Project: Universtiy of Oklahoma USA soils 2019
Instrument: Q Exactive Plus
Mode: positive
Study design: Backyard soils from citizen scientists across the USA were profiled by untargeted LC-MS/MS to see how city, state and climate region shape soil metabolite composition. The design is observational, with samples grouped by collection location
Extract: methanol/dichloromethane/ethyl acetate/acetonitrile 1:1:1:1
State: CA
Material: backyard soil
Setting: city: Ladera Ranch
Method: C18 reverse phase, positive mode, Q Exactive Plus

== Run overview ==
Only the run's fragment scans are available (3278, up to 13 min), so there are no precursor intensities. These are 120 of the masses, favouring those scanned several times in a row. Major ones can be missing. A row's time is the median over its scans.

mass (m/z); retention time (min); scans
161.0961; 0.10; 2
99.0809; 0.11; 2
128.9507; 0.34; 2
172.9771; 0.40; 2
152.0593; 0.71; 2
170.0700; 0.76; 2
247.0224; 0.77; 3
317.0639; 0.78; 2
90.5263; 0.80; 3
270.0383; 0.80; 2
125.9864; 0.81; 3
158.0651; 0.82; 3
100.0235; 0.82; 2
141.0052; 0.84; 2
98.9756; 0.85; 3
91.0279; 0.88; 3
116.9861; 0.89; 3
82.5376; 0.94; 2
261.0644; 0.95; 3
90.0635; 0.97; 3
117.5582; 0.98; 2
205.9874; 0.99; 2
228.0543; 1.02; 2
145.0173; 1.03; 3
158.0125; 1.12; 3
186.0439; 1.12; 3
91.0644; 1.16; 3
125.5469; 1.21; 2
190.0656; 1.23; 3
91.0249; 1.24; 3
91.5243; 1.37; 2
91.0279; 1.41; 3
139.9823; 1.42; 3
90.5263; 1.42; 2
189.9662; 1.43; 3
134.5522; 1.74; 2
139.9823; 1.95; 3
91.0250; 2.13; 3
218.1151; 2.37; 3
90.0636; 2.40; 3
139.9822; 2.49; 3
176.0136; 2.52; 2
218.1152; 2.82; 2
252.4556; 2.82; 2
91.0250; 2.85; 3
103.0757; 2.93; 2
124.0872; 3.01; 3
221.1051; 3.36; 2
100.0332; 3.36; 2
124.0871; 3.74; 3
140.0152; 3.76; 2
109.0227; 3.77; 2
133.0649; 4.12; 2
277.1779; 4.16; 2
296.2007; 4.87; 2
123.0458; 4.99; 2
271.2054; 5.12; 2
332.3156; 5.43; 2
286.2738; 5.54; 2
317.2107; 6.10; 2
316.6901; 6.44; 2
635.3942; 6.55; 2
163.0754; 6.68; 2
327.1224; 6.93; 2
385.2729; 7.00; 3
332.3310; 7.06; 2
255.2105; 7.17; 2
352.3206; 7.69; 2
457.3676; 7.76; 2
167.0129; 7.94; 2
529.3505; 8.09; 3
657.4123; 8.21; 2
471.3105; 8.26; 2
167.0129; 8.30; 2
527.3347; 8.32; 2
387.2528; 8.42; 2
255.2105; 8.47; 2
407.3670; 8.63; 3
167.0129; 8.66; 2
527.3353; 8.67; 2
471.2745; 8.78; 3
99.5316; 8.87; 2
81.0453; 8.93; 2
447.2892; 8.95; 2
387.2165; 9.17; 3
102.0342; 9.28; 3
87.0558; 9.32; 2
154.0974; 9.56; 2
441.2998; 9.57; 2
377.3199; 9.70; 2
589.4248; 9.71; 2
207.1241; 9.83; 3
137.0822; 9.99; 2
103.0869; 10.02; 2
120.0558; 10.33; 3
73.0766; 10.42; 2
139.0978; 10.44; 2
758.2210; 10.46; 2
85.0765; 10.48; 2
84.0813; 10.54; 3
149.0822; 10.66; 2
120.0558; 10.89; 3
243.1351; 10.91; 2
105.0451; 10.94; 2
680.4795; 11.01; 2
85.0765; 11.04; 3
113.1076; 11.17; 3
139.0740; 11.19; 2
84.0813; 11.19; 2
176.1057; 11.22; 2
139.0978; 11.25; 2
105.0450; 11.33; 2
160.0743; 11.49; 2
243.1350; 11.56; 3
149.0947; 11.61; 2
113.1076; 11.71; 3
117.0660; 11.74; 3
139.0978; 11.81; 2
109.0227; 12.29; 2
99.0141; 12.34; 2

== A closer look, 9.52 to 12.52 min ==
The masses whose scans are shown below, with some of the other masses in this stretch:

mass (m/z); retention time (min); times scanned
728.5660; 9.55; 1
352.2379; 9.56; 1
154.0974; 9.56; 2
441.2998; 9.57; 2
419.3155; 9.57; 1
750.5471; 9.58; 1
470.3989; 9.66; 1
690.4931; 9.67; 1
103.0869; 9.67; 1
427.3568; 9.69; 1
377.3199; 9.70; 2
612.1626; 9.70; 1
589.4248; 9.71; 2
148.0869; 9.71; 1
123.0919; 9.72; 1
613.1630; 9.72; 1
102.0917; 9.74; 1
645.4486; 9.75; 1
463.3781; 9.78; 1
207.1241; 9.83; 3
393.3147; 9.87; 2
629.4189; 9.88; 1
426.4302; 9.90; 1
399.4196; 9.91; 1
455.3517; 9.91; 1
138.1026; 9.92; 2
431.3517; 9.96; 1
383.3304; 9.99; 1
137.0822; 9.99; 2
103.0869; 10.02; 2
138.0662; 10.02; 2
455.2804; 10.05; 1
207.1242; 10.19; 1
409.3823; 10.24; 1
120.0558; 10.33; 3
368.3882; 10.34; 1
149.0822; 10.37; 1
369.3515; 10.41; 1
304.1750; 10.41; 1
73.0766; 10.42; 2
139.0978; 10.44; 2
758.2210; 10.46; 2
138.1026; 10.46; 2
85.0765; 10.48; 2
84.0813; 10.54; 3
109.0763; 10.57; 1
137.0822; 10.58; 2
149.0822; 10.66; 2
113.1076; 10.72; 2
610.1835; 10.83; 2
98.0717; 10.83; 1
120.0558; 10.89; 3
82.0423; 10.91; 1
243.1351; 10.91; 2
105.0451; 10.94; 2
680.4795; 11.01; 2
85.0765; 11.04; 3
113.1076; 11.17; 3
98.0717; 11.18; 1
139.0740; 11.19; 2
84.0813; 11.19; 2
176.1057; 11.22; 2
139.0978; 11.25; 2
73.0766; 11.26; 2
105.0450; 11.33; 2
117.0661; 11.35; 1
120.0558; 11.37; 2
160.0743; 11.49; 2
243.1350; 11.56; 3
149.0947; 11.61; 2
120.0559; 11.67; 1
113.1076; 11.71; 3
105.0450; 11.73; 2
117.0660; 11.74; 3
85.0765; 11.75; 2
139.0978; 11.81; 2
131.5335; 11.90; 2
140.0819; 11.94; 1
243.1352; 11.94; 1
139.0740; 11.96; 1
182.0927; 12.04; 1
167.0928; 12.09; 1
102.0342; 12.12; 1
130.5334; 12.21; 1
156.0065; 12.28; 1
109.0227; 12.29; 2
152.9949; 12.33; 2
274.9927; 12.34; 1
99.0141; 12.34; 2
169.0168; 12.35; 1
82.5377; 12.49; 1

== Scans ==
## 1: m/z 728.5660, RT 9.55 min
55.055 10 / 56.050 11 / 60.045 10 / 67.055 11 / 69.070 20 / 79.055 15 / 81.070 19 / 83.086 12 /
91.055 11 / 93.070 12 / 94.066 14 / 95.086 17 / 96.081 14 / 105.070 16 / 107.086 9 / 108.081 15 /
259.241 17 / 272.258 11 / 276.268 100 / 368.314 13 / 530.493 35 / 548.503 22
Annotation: C41H78NO9+; most likely C41H77NO9 as [M+H]+. No structure assigned. Estimated probability 0.98. Likely class: Sphingolipids.
Fragment ions: 548.503 = C35H66NO3+; 530.493 = C35H64NO2+; 276.268 = C19H34N+; 259.241 = C19H31+; 108.081 = C7H10N+; 107.086 = C8H11+; 105.070 = C8H9+; 96.081 = C6H10N+; 95.086 = C7H11+; 94.066 = C6H8N+; 93.070 = C7H9+; 91.055 = C7H7+; 83.086 = C6H11+; 81.070 = C6H9+; 79.055 = C6H7+; 69.070 = C5H9+; 67.055 = C5H7+; 60.045 = C2H6NO+; 56.050 = C3H6N+; 55.055 = C4H7+

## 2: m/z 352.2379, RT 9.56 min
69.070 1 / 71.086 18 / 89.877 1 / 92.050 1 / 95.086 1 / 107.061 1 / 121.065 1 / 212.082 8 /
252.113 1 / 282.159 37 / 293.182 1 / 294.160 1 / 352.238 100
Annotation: [M+H]+ of C22H29N3O; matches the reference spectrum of CCC(C)(C)c1cc(-n2nc3ccccc3n2)c(O)c(C(C)(C)CC)c1. Class: Organoheterocyclic compounds > Azoles.
Fragment ions: 352.238 = precursor; 282.159 = C17H20N3O+ (C5H10 lost); 252.113 = C15H14N3O+; 212.082 = C12H10N3O+; 121.065 = C8H9O+; 107.061 = C6H7N2+; 92.050 = C6H6N+; 71.086 = C5H11+ (piece *C(C)(C)CC)

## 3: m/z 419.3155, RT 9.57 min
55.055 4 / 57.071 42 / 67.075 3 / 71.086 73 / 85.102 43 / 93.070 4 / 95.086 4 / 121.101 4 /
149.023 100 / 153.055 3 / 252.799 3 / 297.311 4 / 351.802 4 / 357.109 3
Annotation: Precursor ion composition C26H43O4+; no structure assigned.
Fragment ions: 149.023 = C8H5O3+; 85.102 = C6H13+; 71.086 = C5H11+; 57.071 = C4H9+

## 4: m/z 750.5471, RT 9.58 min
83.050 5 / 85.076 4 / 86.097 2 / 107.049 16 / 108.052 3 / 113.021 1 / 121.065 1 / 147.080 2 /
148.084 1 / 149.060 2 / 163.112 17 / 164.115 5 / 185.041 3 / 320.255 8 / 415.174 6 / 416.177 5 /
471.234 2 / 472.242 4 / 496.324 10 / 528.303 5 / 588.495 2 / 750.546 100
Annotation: Comes out with scan 1, and the two masses fit one molecule, C41H77NO9, as [M+H]+ there and [M+Na]+ here. Likely the lipid HexCer 35:2;O3 (C41H77NO9, [M+Na]+). This ion alone may not settle the call. Estimated probability 0.84.
Fragment ions: 750.546 = precursor; 496.324 = C25H47NNaO7+; 320.255 = C18H35NNaO2+; 163.112 = C11H15O+; 149.060 = C9H9O2+; 147.080 = C10H11O+; 121.065 = C8H9O+; 113.021 = C3H6NaO3+; 107.049 = C7H7O+; 86.097 = C5H12N+; 83.050 = C5H7O+

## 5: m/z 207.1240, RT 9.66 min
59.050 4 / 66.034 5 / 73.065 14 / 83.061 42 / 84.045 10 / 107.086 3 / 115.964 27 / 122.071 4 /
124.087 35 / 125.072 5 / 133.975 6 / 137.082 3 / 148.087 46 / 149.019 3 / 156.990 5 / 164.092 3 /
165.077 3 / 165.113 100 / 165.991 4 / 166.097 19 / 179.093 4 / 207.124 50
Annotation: Composition C10H15N4O+; not identified further. Estimated probability 0.95.
Fragment ions: 207.124 = precursor; 166.097 = C8H12N3O+ (C2H3N lost); 165.113 = C8H13N4+ (C2H2O lost); 148.087 = C8H10N3+ (C2H5NO lost); 125.072 = C6H9N2O+ (C4H6N2 lost); 124.087 = C6H10N3+ (C4H5NO lost); 84.045 = C4H6NO+; 83.061 = C4H7N2+; 73.065 = C4H9O+; 66.034 = C4H4N+; 59.050 = C3H7O+

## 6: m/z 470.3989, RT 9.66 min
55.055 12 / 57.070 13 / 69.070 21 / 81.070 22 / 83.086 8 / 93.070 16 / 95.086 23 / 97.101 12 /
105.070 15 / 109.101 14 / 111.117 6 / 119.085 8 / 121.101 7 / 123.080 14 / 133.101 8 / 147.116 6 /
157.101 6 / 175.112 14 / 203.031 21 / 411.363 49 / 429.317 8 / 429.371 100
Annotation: Ion formula probably C31H52NO2+. This ion alone may not settle the call. Estimated probability 0.58.
Fragment ions: 411.363 = C29H47O+ (C2H5NO lost); 175.112 = C12H15O+; 157.101 = C12H13+; 147.116 = C11H15+; 133.101 = C10H13+; 123.080 = C8H11O+; 121.101 = C9H13+; 119.085 = C9H11+; 111.117 = C8H15+; 109.101 = C8H13+; 105.070 = C8H9+; 97.101 = C7H13+; 95.086 = C7H11+; 93.070 = C7H9+; 83.086 = C6H11+; 81.070 = C6H9+; 69.070 = C5H9+; 57.070 = C4H9+; 55.055 = C4H7+

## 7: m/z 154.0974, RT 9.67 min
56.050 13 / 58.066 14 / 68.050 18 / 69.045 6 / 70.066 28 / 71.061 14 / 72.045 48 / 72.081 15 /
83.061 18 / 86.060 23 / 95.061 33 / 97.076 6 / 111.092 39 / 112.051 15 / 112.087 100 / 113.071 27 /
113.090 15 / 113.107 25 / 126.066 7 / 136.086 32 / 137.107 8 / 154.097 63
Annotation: C7H12N3O+; most likely C7H11N3O as [M+H]+. No structure assigned. Estimated probability 0.88.
Ranked candidates for C7H11N3O [M+H]+: N-Acetylhistamine, CC(=O)NCCc1c[nH]cn1 0.37; not listed 0.63
Fragment ions: 154.097 = precursor; 136.086 = C7H10N3+ (H2O lost); 126.066 = C5H8N3O+ (C2H4 lost); 113.071 = C5H9N2O+ (C2H3N lost); 112.087 = C5H10N3+ (C2H2O lost); 112.051 = C4H6N3O+ (C3H6 lost); 111.092 = C6H11N2+ (HNCO lost); 97.076 = C5H9N2+ (C2H3NO lost); 95.061 = C5H7N2+ (C2H5NO lost); 86.060 = C4H8NO+ (C3H4N2 lost); 83.061 = C4H7N2+ (C3H5NO lost); 72.081 = C4H10N+ (C3H2N2O lost); 72.045 = C3H6NO+ (C4H6N2 lost); 71.061 = C3H7N2+ (C4H5NO lost); 70.066 = C4H8N+ (C3H4N2O lost); 69.045 = C3H5N2+ (C4H7NO lost); 68.050 = C4H6N+ (C3H6N2O lost); 58.066 = C3H8N+ (C4H4N2O lost); 56.050 = C3H6N+ (C4H6N2O lost)

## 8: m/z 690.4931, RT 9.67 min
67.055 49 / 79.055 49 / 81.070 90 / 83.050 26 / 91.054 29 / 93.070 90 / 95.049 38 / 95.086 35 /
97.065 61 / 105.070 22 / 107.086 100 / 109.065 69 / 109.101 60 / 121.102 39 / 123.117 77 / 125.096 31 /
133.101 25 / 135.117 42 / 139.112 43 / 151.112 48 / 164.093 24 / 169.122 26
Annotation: Formula candidates: C40H68NO8+, score 0.76. The first would be C40H67NO8 as [M+H]+. Assuming C40H68NO8+: peaks explained: 169.122 C10H17O2+, 151.112 C10H15O+, 139.112 C9H15O+, 135.117 C10H15+, 133.101 C10H13+, 125.096 C8H13O+, 123.117 C9H15+, 121.102 C9H13+, 109.101 C8H13+, 109.065 C7H9O+, 107.086 C8H11+, 105.070 C8H9+, 97.065 C6H9O+, 95.086 C7H11+, 95.049 C6H7O+, 93.070 C7H9+, 91.054 C7H7+, 83.050 C5H7O+, 81.070 C6H9+, 79.055 C6H7+, 67.055 C5H7+. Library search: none.

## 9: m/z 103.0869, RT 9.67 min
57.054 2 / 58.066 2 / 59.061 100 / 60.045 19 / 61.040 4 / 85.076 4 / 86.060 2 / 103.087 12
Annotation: C4H11N2O+; most likely C4H10N2O as [M+H]+. No structure assigned. Estimated probability 0.92.
Ranked candidates for C4H10N2O [M+H]+: 2,5-dimethyl-1,3,4-oxadiazolidine, CC1NNC(C)O1 0.09; 3,5-dimethyl-1,2,4-oxadiazolidine, CC1NOC(C)N1 0.03; not listed 0.88
Fragment ions: 103.087 = precursor; 85.076 = C4H9N2+ (H2O lost); 60.045 = C2H6NO+ (C2H5N lost); 59.061 = C2H7N2+ (C2H4O lost)

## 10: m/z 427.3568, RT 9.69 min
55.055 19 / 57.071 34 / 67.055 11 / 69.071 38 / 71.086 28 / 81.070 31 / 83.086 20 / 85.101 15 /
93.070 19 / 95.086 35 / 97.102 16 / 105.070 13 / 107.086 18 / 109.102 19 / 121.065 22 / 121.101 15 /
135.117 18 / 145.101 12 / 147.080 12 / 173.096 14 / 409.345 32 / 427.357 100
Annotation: Composition C29H47O2+; not identified further. Estimated probability 1.00.
Fragment ions: 427.357 = precursor; 173.096 = C12H13O+; 147.080 = C10H11O+; 145.101 = C11H13+; 135.117 = C10H15+; 121.101 = C9H13+; 121.065 = C8H9O+; 109.102 = C8H13+; 107.086 = C8H11+; 105.070 = C8H9+; 97.102 = C7H13+; 95.086 = C7H11+; 93.070 = C7H9+; 85.101 = C6H13+; 83.086 = C6H11+; 81.070 = C6H9+; 71.086 = C5H11+; 69.071 = C5H9+; 67.055 = C5H7+; 57.071 = C4H9+; 55.055 = C4H7+

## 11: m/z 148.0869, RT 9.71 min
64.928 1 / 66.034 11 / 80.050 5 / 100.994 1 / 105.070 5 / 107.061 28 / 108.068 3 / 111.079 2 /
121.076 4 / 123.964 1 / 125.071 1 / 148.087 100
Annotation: Composition C8H10N3+; not identified further. Estimated probability 1.00.
Fragment ions: 148.087 = precursor; 121.076 = C7H9N2+ (HCN lost); 107.061 = C6H7N2+ (C2H3N lost); 80.050 = C5H6N+ (C3H4N2 lost); 66.034 = C4H4N+ (C4H6N2 lost)

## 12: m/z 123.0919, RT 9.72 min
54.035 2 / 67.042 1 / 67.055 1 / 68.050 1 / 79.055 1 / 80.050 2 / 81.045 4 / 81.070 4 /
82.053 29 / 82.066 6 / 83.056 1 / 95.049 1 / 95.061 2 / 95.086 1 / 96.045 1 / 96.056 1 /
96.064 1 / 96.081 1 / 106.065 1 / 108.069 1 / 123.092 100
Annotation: C7H11N2+; most likely C7H10N2 as [M+H]+. No structure assigned. Estimated probability 0.95.
Fragment ions: 123.092 = precursor; 95.061 = C5H7N2+ (C2H4 lost); 82.066 = C5H8N+ (C2H3N lost); 81.070 = C6H9+ (CH2N2 lost); 81.045 = C4H5N2+ (C3H6 lost); 80.050 = C5H6N+ (C2H5N lost); 54.035 = C3H4N+ (C4H7N lost)

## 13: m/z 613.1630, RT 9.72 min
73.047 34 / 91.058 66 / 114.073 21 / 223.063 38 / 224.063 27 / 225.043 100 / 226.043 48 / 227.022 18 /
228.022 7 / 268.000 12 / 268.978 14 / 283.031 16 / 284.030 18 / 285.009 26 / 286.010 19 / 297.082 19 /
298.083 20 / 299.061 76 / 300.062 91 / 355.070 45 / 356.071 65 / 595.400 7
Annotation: Reads as siloxane background ion. Estimated probability 0.95.

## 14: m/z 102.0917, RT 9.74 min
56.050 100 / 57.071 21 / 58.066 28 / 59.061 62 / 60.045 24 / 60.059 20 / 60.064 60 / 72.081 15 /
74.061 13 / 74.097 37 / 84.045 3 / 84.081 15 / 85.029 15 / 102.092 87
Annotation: Composition C5H12NO+; not identified further. Estimated probability 0.99.
Fragment ions: 102.092 = precursor; 84.081 = C5H10N+ (H2O lost); 74.097 = C4H12N+ (CO lost); 74.061 = C3H8NO+ (C2H4 lost); 72.081 = C4H10N+ (CH2O lost); 60.045 = C2H6NO+ (C3H6 lost); 58.066 = C3H8N+ (C2H4O lost); 57.071 = C4H9+ (CH3NO lost); 56.050 = C3H6N+ (C2H6O lost)

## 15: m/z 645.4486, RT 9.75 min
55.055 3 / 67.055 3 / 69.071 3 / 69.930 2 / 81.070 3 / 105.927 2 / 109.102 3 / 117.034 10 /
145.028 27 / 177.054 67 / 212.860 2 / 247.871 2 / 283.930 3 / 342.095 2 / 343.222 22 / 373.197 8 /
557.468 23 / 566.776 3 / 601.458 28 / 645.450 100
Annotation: Precursor loses CO2 to 601.458. Formula candidates: C37H61N2O7+, score 0.19. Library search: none.

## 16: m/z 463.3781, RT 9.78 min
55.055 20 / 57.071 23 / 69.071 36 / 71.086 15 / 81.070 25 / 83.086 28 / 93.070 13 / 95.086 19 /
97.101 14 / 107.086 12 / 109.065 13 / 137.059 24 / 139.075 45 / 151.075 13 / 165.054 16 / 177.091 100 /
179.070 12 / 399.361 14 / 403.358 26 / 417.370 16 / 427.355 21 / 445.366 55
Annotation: C29H51O4+; most likely C29H50O4 as [M+H]+. No structure assigned. Estimated probability 0.86.
Ranked candidates for C29H50O4 [M+H]+: CC1=C(C)C(=O)C2(CCC(C)(O)CCCC(C)CCCC(C)CCCC(C)C)OC2(C)C1=O 0.12; Alpha-Tocospiro A, CC(=O)C1(O)C(C)=C(C)C(=O)C12CCC(C)(CCCC(C)CCCC(C)CCCC(C)C)O2 0.08; CC1=C(CCC(C)(O)CCCC(C)CCCC(C)CCCC(C)C)C(=O)C2(C)OC2(C)C1=O 0.08; CC(=O)C12OC(C)(CCCC(C)CCCC(C)CCCC(C)C)CCC1(O)C(=O)C(C)=C2C 0.06; CC1=C(C)C(=O)C2(CCC(C)(CCCC(C)CCCC(C)CCCC(C)C)O2)C(C)(O)C1=O 0.04; not listed 0.62
Fragment ions: 403.358 = C27H47O2+ (C2H4O2 lost); 399.361 = C28H47O+ (CH2O2 + H2O lost); 179.070 = C10H11O3+; 177.091 = C11H13O2+; 165.054 = C9H9O3+; 151.075 = C9H11O2+; 139.075 = C8H11O2+; 137.059 = C8H9O2+; 109.065 = C7H9O+; 107.086 = C8H11+; 97.101 = C7H13+; 95.086 = C7H11+; 93.070 = C7H9+; 83.086 = C6H11+; 81.070 = C6H9+; 71.086 = C5H11+; 69.071 = C5H9+; 57.071 = C4H9+; 55.055 = C4H7+

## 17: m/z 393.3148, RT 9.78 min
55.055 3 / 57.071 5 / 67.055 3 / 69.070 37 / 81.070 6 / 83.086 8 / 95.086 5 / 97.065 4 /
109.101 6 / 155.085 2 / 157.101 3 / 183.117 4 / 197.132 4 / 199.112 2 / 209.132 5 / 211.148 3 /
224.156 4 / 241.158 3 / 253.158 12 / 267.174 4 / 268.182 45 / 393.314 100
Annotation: Composition C28H41O+; not identified further. Estimated probability 0.95.
Fragment ions: 393.314 = precursor; 268.182 = C19H24O+•; 267.174 = C19H23O+; 253.158 = C18H21O+; 241.158 = C17H21O+; 211.148 = C16H19+; 209.132 = C16H17+; 199.112 = C14H15O+; 197.132 = C15H17+; 183.117 = C14H15+; 157.101 = C12H13+; 155.085 = C12H11+; 109.101 = C8H13+; 97.065 = C6H9O+; 95.086 = C7H11+; 83.086 = C6H11+; 81.070 = C6H9+; 69.070 = C5H9+; 67.055 = C5H7+; 57.071 = C4H9+; 55.055 = C4H7+

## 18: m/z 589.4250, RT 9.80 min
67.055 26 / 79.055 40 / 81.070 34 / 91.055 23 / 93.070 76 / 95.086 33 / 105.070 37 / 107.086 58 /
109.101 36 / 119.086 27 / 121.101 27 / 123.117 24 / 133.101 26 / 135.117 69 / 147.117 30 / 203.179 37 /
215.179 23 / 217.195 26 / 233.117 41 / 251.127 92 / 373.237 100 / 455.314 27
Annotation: Ion formula probably C39H57O4+. Estimated probability 0.53.
Fragment ions: 373.237 = C23H33O4+; 251.127 = C14H19O4+; 233.117 = C14H17O3+; 217.195 = C16H25+; 215.179 = C16H23+; 203.179 = C15H23+; 147.117 = C11H15+; 135.117 = C10H15+; 133.101 = C10H13+; 123.117 = C9H15+; 121.101 = C9H13+; 119.086 = C9H11+; 109.101 = C8H13+; 107.086 = C8H11+; 105.070 = C8H9+; 95.086 = C7H11+; 93.070 = C7H9+; 91.055 = C7H7+; 81.070 = C6H9+; 79.055 = C6H7+; 67.055 = C5H7+

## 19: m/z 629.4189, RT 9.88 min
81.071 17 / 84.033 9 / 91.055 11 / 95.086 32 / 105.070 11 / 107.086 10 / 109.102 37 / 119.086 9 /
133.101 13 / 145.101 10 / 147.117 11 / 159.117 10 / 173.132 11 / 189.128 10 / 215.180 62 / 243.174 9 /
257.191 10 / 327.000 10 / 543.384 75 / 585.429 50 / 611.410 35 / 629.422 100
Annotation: Precursor loses H2O to 611.410, CO2 to 585.429. Formula candidates: C41H57O5+, score 0.89. Assuming C41H57O5+: peaks explained: 611.410 C41H55O4+, 585.429 C40H57O3+, 543.384 C37H51O3+, 257.191 C18H25O+, 243.174 C17H23O+, 215.180 C16H23+, 189.128 C13H17O+, 173.132 C13H17+, 159.117 C12H15+, 147.117 C11H15+, 145.101 C11H13+, 133.101 C10H13+, 119.086 C9H11+, 109.102 C8H13+, 107.086 C8H11+, 105.070 C8H9+, 95.086 C7H11+, 91.055 C7H7+, 81.071 C6H9+. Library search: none.

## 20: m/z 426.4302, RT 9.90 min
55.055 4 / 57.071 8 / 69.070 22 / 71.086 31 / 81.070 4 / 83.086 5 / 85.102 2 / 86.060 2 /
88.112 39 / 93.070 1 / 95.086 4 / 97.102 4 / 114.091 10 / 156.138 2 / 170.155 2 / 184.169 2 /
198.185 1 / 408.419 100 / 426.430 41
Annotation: C27H56NO2+; most likely C27H55NO2 as [M+H]+. No structure assigned. Estimated probability 0.95. Likely class: Fatty Acyls.
Ranked candidates for C27H55NO2 [M+H]+: CCCCCCCCCCCCCCCCCCCC(O)CC(=O)NCCCCC (in silico) 0.14; CCCCCNC(=O)CCCCCCCCCCCCCCCCCCCCCO (in silico) 0.04; not listed 0.82
Fragment ions: 426.430 = precursor; 408.419 = C27H54NO+ (H2O lost); 114.091 = C6H12NO+; 97.102 = C7H13+; 95.086 = C7H11+; 88.112 = C5H14N+; 83.086 = C6H11+; 71.086 = C5H11+; 69.070 = C5H9+; 57.071 = C4H9+

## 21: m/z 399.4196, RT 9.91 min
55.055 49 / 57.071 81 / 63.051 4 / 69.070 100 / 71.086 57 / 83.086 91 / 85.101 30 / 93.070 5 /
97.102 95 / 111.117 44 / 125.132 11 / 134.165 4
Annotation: C26H55O2+; most likely C26H54O2 as [M+H]+. No structure assigned. Estimated probability 0.72. Likely class: Fatty Acyls.
Ranked candidates for C26H54O2 [M+H]+: hexacosane-1,14-diol, CCCCCCCCCCCCC(O)CCCCCCCCCCCCCO 0.07; hexacosane-1,13-diol, CCCCCCCCCCCCCC(O)CCCCCCCCCCCCO 0.06; hexacosane-1,7-diol, CCCCCCCCCCCCCCCCCCCC(O)CCCCCCO 0.05; 1,26-Hexacosanediol, OCCCCCCCCCCCCCCCCCCCCCCCCCCO 0.04; hexacosane-1,10-diol, CCCCCCCCCCCCCCCCC(O)CCCCCCCCCO 0.04; not listed 0.74
Fragment ions: 125.132 = C9H17+; 111.117 = C8H15+; 97.102 = C7H13+; 85.101 = C6H13+; 83.086 = C6H11+; 71.086 = C5H11+; 69.070 = C5H9+; 57.071 = C4H9+; 55.055 = C4H7+

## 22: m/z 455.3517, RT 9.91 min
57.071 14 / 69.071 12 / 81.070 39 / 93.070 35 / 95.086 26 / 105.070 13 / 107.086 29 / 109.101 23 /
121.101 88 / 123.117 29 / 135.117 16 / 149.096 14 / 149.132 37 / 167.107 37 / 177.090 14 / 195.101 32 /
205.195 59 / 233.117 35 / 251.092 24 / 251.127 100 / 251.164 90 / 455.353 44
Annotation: Composition C30H47O3+; not identified further. Estimated probability 1.00.
Ranked candidates for C30H46O3 [M+H]+: CC1=CCCC2(CC(CC(C)C)C3=C(O2)C(C)(C)C(=O)C(C)(C)C3=O)C2CC(C)(C)C2CC1 0.04; C=C1CCCC2(C)OC3=C(C(=O)C(C)(C)C(=O)C3(C)C)C(CC(C)C)C2CC2C1CC2(C)C 0.04; CC(C)CC1C2=C(OC3(C)C=C4C(C(C)C)CCC(C)C4CC13)C(C)(C)C(=O)C(C)(C)C2=O 0.04; C=C1CCC2C(CC(C)C)C3=C(OC2(C)CCC2C1CC2(C)C)C(C)(C)C(=O)C(C)(C)C3=O 0.04; not listed 0.84
Fragment ions: 455.353 = precursor; 251.164 = C15H23O3+; 233.117 = C14H17O3+; 205.195 = C15H25+; 195.101 = C11H15O3+; 177.090 = C11H13O2+; 167.107 = C10H15O2+; 149.132 = C11H17+; 149.096 = C10H13O+; 135.117 = C10H15+; 123.117 = C9H15+; 121.101 = C9H13+; 109.101 = C8H13+; 107.086 = C8H11+; 105.070 = C8H9+; 95.086 = C7H11+; 93.070 = C7H9+; 81.070 = C6H9+; 69.071 = C5H9+; 57.071 = C4H9+

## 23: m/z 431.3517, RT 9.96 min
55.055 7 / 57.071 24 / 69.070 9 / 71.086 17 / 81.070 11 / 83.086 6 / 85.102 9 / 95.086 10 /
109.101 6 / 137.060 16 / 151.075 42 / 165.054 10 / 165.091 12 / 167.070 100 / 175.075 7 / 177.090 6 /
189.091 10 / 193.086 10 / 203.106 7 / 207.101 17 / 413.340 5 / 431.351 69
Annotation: Composition C28H47O3+; not identified further. Estimated probability 0.99. Likely class: Prenol lipids.
Fragment ions: 431.351 = precursor; 207.101 = C12H15O3+; 203.106 = C13H15O2+; 193.086 = C11H13O3+; 189.091 = C12H13O2+; 177.090 = C11H13O2+; 175.075 = C11H11O2+; 167.070 = C9H11O3+; 165.091 = C10H13O2+; 165.054 = C9H9O3+; 151.075 = C9H11O2+; 137.060 = C8H9O2+; 109.101 = C8H13+; 95.086 = C7H11+; 85.102 = C6H13+; 83.086 = C6H11+; 81.070 = C6H9+; 71.086 = C5H11+; 69.070 = C5H9+; 57.071 = C4H9+; 55.055 = C4H7+

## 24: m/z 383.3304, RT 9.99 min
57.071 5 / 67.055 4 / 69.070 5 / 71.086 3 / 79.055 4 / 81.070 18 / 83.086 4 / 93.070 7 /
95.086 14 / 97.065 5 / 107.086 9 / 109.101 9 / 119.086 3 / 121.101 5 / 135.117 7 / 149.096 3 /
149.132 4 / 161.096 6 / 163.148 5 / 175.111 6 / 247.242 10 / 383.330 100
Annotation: Tentatively 3,5-cholestadien-7-one, CC(C)CCCC(C)C1CCC2C3C(=O)C=C4C=CCCC4(C)C3CCC12C or a related isomer (C27H42O, [M+H]+). Estimated probability 0.51. Likely class: Steroids and steroid derivatives.
Ranked candidates for C27H42O [M+H]+: 3,5-cholestadien-7-one, CC(C)CCCC(C)C1CCC2C3C(=O)C=C4C=CCCC4(C)C3CCC12C 0.41; CC(C)CCCC(C)C1CCC2C3=CC=C4CC(=O)CCC4(C)C3CCC21C 0.20; CC(C)CCCC(C)C1CCC2C3=CC(=O)C4CC=CCC4(C)C3CCC21C 0.06; not listed 0.33
Fragment ions: 383.330 = precursor; 247.242 = C18H31+; 175.111 = C12H15O+; 163.148 = C12H19+; 161.096 = C11H13O+; 149.132 = C11H17+; 149.096 = C10H13O+; 135.117 = C10H15+; 121.101 = C9H13+; 119.086 = C9H11+; 109.101 = C8H13+; 107.086 = C8H11+; 97.065 = C6H9O+; 95.086 = C7H11+; 93.070 = C7H9+; 83.086 = C6H11+; 81.070 = C6H9+; 79.055 = C6H7+; 71.086 = C5H11+; 69.070 = C5H9+; 67.055 = C5H7+; 57.071 = C4H9+

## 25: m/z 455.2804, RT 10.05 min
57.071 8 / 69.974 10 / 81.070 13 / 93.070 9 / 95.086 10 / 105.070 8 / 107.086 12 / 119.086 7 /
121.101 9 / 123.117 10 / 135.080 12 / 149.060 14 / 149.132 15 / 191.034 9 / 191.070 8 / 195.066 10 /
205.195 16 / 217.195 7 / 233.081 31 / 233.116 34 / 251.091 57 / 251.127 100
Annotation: Composition C28H39O5+; not identified further. Estimated probability 0.95.
Fragment ions: 251.127 = C14H19O4+; 251.091 = C13H15O5+; 233.081 = C13H13O4+; 217.195 = C16H25+; 205.195 = C15H25+; 195.066 = C10H11O4+; 191.070 = C11H11O3+; 191.034 = C10H7O4+; 149.132 = C11H17+; 149.060 = C9H9O2+; 135.080 = C9H11O+; 123.117 = C9H15+; 121.101 = C9H13+; 119.086 = C9H11+; 107.086 = C8H11+; 105.070 = C8H9+; 95.086 = C7H11+; 93.070 = C7H9+; 81.070 = C6H9+; 57.071 = C4H9+

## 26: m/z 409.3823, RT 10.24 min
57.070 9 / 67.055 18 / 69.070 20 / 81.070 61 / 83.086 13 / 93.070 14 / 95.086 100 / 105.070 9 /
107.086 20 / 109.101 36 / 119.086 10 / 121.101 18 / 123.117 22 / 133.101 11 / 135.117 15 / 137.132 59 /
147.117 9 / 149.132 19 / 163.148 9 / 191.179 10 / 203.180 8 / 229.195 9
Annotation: Composition C30H49+; not identified further. Estimated probability 1.00.
Fragment ions: 229.195 = C17H25+; 203.180 = C15H23+; 191.179 = C14H23+; 163.148 = C12H19+; 149.132 = C11H17+; 147.117 = C11H15+; 137.132 = C10H17+; 135.117 = C10H15+; 133.101 = C10H13+; 123.117 = C9H15+; 121.101 = C9H13+; 119.086 = C9H11+; 109.101 = C8H13+; 107.086 = C8H11+; 105.070 = C8H9+; 95.086 = C7H11+; 93.070 = C7H9+; 83.086 = C6H11+; 81.070 = C6H9+; 69.070 = C5H9+; 67.055 = C5H7+; 57.070 = C4H9+

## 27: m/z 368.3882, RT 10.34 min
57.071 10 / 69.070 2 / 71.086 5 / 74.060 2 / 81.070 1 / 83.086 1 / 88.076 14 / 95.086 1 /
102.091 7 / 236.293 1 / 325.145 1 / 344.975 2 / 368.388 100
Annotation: C24H50NO+; most likely C24H49NO as [M+H]+. No structure assigned. Estimated probability 0.98. Likely class: Fatty Acyls.
Ranked candidates for C24H49NO [M+H]+: tetracosanamide, CCCCCCCCCCCCCCCCCCCCCCCC(N)=O 0.48; N-dodecyldodecanamide, CCCCCCCCCCCCNC(=O)CCCCCCCCCCC 0.05; N-octylhexadecanamide, CCCCCCCCCCCCCCCC(=O)NCCCCCCCC 0.04; not listed 0.43
Fragment ions: 368.388 = precursor; 102.091 = C5H12NO+; 95.086 = C7H11+; 88.076 = C4H10NO+; 83.086 = C6H11+; 81.070 = C6H9+; 74.060 = C3H8NO+; 71.086 = C5H11+; 69.070 = C5H9+; 57.071 = C4H9+

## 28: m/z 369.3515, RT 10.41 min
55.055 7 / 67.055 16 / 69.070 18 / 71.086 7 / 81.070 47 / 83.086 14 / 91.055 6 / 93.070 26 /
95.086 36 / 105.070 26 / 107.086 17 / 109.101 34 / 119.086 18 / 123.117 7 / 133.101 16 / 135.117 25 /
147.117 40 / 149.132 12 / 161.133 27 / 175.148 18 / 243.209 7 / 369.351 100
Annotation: Composition C27H45+; not identified further. Estimated probability 1.00. Likely class: Steroids and steroid derivatives.
Fragment ions: 369.351 = precursor; 175.148 = C13H19+; 161.133 = C12H17+; 149.132 = C11H17+; 147.117 = C11H15+; 135.117 = C10H15+; 133.101 = C10H13+; 123.117 = C9H15+; 119.086 = C9H11+; 109.101 = C8H13+; 107.086 = C8H11+; 105.070 = C8H9+; 95.086 = C7H11+; 93.070 = C7H9+; 91.055 = C7H7+; 83.086 = C6H11+; 81.070 = C6H9+; 71.086 = C5H11+; 69.070 = C5H9+; 67.055 = C5H7+; 55.055 = C4H7+

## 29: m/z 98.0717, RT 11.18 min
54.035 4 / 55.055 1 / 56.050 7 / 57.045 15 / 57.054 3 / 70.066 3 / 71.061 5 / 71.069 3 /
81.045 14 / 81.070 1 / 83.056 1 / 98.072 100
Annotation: Precursor loses NH3 to 81.045, HCN to 71.061. Formula candidates: C4H8N3+, score 0.89. The first would be C4H7N3 as [M+H]+. Assuming C4H8N3+: assigned ions: 81.045 C4H5N2+, 71.061 C3H7N2+, 57.045 C2H5N2+, 56.050 C3H6N+, 54.035 C3H4N+. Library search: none.

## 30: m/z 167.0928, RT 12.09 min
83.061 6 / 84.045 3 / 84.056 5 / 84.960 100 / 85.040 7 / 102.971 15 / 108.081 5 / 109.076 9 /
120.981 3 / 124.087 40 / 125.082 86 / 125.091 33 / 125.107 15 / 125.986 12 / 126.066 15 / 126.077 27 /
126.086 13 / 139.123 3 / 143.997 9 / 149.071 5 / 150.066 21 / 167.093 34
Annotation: C7H11N4O+; most likely C7H10N4O as [M+H]+. No structure assigned.

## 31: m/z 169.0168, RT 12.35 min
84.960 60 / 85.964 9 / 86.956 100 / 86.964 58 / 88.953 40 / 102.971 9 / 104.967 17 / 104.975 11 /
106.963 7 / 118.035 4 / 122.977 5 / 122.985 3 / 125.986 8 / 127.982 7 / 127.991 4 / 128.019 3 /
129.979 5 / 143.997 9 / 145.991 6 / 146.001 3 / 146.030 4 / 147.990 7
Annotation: Reads as inorganic or metal-containing ion. Estimated probability 0.80.

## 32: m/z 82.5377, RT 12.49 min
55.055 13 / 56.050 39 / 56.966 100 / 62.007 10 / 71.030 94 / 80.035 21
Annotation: No formula scored well. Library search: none.

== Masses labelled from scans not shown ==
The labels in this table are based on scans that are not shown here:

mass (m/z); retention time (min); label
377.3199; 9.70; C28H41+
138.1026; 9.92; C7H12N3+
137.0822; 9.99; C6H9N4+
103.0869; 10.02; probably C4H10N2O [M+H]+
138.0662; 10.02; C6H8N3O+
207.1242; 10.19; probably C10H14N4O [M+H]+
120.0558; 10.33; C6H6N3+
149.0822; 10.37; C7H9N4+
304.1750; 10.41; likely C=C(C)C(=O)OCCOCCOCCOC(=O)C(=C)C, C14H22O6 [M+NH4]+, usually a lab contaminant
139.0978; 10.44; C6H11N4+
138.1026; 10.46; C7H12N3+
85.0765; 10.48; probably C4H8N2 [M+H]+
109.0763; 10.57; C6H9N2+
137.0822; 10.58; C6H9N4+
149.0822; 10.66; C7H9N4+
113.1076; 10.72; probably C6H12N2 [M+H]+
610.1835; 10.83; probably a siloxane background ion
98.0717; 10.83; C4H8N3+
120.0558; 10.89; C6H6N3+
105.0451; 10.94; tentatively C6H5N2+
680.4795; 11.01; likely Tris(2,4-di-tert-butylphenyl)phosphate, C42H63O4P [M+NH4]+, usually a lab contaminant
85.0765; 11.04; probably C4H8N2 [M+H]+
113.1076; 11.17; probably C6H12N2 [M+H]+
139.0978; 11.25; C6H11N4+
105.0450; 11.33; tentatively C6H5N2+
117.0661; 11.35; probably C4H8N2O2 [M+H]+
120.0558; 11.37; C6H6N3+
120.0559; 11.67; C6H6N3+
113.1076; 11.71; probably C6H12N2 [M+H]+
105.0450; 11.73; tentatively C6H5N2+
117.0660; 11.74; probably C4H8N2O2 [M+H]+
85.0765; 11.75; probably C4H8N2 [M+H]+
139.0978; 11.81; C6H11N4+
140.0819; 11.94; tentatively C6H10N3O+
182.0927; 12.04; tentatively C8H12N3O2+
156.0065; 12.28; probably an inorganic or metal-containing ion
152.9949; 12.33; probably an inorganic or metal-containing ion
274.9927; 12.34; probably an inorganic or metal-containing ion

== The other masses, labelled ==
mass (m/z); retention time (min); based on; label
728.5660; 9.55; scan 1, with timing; probably [M+H]+ of the molecule that gives 750.5471 (likely HexCer 35:2;O3)
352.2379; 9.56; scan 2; putatively CCC(C)(C)c1cc(-n2nc3ccccc3n2)c(O)c(C(C)(C)CC)c1, C22H29N3O [M+H]+, usually a lab contaminant
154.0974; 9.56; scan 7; probably C7H11N3O [M+H]+
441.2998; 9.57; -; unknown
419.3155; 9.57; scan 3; C26H43O4+
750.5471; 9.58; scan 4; likely HexCer 35:2;O3, C41H77NO9 [M+Na]+
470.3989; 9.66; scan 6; tentatively C31H52NO2+
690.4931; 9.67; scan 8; unknown
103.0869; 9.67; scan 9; probably C4H10N2O [M+H]+
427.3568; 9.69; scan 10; C29H47O2+
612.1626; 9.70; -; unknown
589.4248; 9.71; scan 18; tentatively C39H57O4+
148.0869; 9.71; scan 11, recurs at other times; C8H10N3+ (perhaps background, or a peak's tail)
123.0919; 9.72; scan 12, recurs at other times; probably C7H10N2 [M+H]+ (perhaps background, or a peak's tail)
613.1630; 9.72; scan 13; probably a siloxane background ion
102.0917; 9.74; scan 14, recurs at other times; C5H12NO+ (perhaps background, or a peak's tail)
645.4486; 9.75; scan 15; unknown
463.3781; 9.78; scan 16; probably C29H50O4 [M+H]+
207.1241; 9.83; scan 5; C10H15N4O+
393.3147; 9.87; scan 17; C28H41O+
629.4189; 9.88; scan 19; unknown
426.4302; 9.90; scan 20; probably C27H55NO2 [M+H]+
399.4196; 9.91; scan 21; probably C26H54O2 [M+H]+
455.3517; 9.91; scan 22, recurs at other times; C30H47O3+ (perhaps background, or a peak's tail)
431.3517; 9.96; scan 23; C28H47O3+
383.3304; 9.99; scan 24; tentatively 3,5-cholestadien-7-one or an isomer, C27H42O [M+H]+
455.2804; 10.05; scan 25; C28H39O5+
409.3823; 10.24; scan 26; C30H49+
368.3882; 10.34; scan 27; probably C24H49NO [M+H]+
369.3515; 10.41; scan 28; C27H45+
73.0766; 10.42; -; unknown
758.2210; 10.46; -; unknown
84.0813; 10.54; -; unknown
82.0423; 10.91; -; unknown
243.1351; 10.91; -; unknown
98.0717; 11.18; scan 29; unknown
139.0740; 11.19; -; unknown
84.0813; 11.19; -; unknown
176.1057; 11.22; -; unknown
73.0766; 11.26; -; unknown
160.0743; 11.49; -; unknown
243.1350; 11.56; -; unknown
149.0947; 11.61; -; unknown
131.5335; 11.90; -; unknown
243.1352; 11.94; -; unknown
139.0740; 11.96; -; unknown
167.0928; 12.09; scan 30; probably C7H10N4O [M+H]+
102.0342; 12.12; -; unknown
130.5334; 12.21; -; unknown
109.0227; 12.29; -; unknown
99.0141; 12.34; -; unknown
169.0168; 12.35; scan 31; probably an inorganic or metal-containing ion
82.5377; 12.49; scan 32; unknown

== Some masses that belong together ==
- At 9.58 min, 2 masses probably come from one molecule, likely HexCer 35:2;O3 (C41H77NO9): 750.5471 [M+Na]+ and 728.5660 [M+H]+.